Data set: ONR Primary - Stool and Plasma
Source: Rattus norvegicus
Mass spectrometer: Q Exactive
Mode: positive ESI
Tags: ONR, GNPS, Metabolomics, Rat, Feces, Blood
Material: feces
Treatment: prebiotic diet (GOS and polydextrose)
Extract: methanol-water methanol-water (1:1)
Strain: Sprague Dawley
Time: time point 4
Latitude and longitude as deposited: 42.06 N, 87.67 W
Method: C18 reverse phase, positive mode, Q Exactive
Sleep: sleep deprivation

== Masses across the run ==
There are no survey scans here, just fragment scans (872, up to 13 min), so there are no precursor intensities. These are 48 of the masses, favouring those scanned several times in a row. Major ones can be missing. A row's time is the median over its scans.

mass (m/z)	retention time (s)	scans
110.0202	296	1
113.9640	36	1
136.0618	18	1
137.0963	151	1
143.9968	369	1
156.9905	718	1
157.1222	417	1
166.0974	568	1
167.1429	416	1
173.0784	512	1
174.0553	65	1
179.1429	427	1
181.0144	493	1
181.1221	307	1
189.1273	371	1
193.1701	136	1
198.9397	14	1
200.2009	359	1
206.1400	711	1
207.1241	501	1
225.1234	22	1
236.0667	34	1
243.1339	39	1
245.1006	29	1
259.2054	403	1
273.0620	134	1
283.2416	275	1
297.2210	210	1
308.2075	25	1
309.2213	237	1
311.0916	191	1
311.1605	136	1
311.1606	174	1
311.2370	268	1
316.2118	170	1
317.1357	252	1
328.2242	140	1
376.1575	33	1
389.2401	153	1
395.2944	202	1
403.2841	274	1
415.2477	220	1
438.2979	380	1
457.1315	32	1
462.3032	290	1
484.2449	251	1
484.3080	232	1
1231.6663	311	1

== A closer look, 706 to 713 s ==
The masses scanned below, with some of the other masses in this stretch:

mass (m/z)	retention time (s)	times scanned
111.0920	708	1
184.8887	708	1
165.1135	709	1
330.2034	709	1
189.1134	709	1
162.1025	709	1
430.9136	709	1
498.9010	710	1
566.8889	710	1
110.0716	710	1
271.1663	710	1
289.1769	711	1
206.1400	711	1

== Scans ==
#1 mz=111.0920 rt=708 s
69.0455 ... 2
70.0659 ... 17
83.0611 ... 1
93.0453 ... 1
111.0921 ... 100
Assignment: Ion formula C6H11N2+; adduct and structure open.
Peak formulas, by exact mass: m/z 111.0921 C6H11N2+ precursor; m/z 83.0611 C4H7N2+ loss of C2H4; m/z 70.0659 C4H8N+ loss of C2H3N; m/z 69.0455 C3H5N2+ loss of C3H6

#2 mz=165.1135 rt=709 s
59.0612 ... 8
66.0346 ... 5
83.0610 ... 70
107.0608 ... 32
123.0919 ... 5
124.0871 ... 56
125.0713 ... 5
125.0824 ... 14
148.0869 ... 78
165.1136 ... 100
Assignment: Ion formula C8H13N4+; adduct and structure open.
Peak formulas, by exact mass: m/z 165.1136 C8H13N4+ precursor; m/z 148.0869 C8H10N3+ loss of NH3; m/z 125.0824 C5H9N4+ loss of C3H4; m/z 124.0871 C6H10N3+ loss of C2H3N; m/z 123.0919 C7H11N2+ loss of CH2N2; m/z 107.0608 C6H7N2+ loss of C2H6N2; m/z 83.0610 C4H7N2+ loss of C4H6N2; m/z 66.0346 C4H4N+ loss of C4H9N3; m/z 59.0612 C2H7N2+

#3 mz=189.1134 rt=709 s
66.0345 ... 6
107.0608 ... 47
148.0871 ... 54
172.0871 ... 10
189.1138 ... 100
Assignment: Ion formula C10H13N4+; adduct and structure open.
Peak formulas, by exact mass: m/z 189.1138 C10H13N4+ precursor; m/z 172.0871 C10H10N3+ loss of NH3; m/z 148.0871 C8H10N3+ loss of C2H3N; m/z 107.0608 C6H7N2+ loss of C4H6N2; m/z 66.0345 C4H4N+

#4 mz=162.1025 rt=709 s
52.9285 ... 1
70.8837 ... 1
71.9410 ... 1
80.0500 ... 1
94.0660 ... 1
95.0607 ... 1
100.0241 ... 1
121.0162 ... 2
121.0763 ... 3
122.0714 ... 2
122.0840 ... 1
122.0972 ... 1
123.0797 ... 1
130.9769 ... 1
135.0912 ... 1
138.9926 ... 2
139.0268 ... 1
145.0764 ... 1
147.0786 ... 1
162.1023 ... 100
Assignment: Ion formula C9H12N3+; adduct and structure open.
Peak formulas, by exact mass: m/z 162.1023 C9H12N3+ precursor; m/z 147.0786 C8H9N3+•; m/z 145.0764 C9H9N2+ loss of NH3; m/z 135.0912 C8H11N2+ loss of HCN; m/z 123.0797 C6H9N3+•; m/z 122.0972 C8H12N+ loss of CN2; m/z 122.0840 C7H10N2+•; m/z 122.0714 C6H8N3+ loss of C3H4; m/z 121.0763 C7H9N2+ loss of C2H3N; m/z 95.0607 C5H7N2+ loss of C4H5N; m/z 94.0660 C6H8N+ loss of C3H4N2; m/z 80.0500 C5H6N+ loss of C4H6N2

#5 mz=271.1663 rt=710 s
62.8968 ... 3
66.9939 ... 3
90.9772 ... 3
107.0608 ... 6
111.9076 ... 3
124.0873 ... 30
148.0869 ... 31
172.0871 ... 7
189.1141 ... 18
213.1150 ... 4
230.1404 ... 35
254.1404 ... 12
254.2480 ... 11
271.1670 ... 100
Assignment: Tentative composition C14H19N6+.
Peak formulas, by exact mass: m/z 271.1670 C14H19N6+ precursor; m/z 254.1404 C14H16N5+ loss of NH3; m/z 230.1404 C12H16N5+ loss of C2H3N; m/z 189.1141 C10H13N4+ loss of C4H6N2; m/z 172.0871 C10H10N3+ loss of C4H9N3; m/z 148.0869 C8H10N3+; m/z 124.0873 C6H10N3+; m/z 107.0608 C6H7N2+

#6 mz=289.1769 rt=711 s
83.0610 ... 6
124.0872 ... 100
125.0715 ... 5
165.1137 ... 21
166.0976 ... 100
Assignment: C14H21N6O+; most likely C14H20N6O as [M+H]+. No structure assigned.
Peak formulas, by exact mass: m/z 166.0976 C8H12N3O+; m/z 165.1137 C8H13N4+; m/z 125.0715 C6H9N2O+; m/z 124.0872 C6H10N3+; m/z 83.0610 C4H7N2+

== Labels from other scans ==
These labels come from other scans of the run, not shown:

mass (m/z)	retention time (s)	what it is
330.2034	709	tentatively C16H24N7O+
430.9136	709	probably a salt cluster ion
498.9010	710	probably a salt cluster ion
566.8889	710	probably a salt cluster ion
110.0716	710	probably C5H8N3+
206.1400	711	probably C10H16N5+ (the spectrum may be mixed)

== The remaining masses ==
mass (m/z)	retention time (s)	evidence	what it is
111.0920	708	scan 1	C6H11N2+
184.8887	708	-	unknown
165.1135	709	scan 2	C8H13N4+
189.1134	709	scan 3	C10H13N4+
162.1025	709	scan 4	C9H12N3+
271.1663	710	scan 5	tentatively C14H19N6+
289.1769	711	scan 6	probably C14H20N6O [M+H]+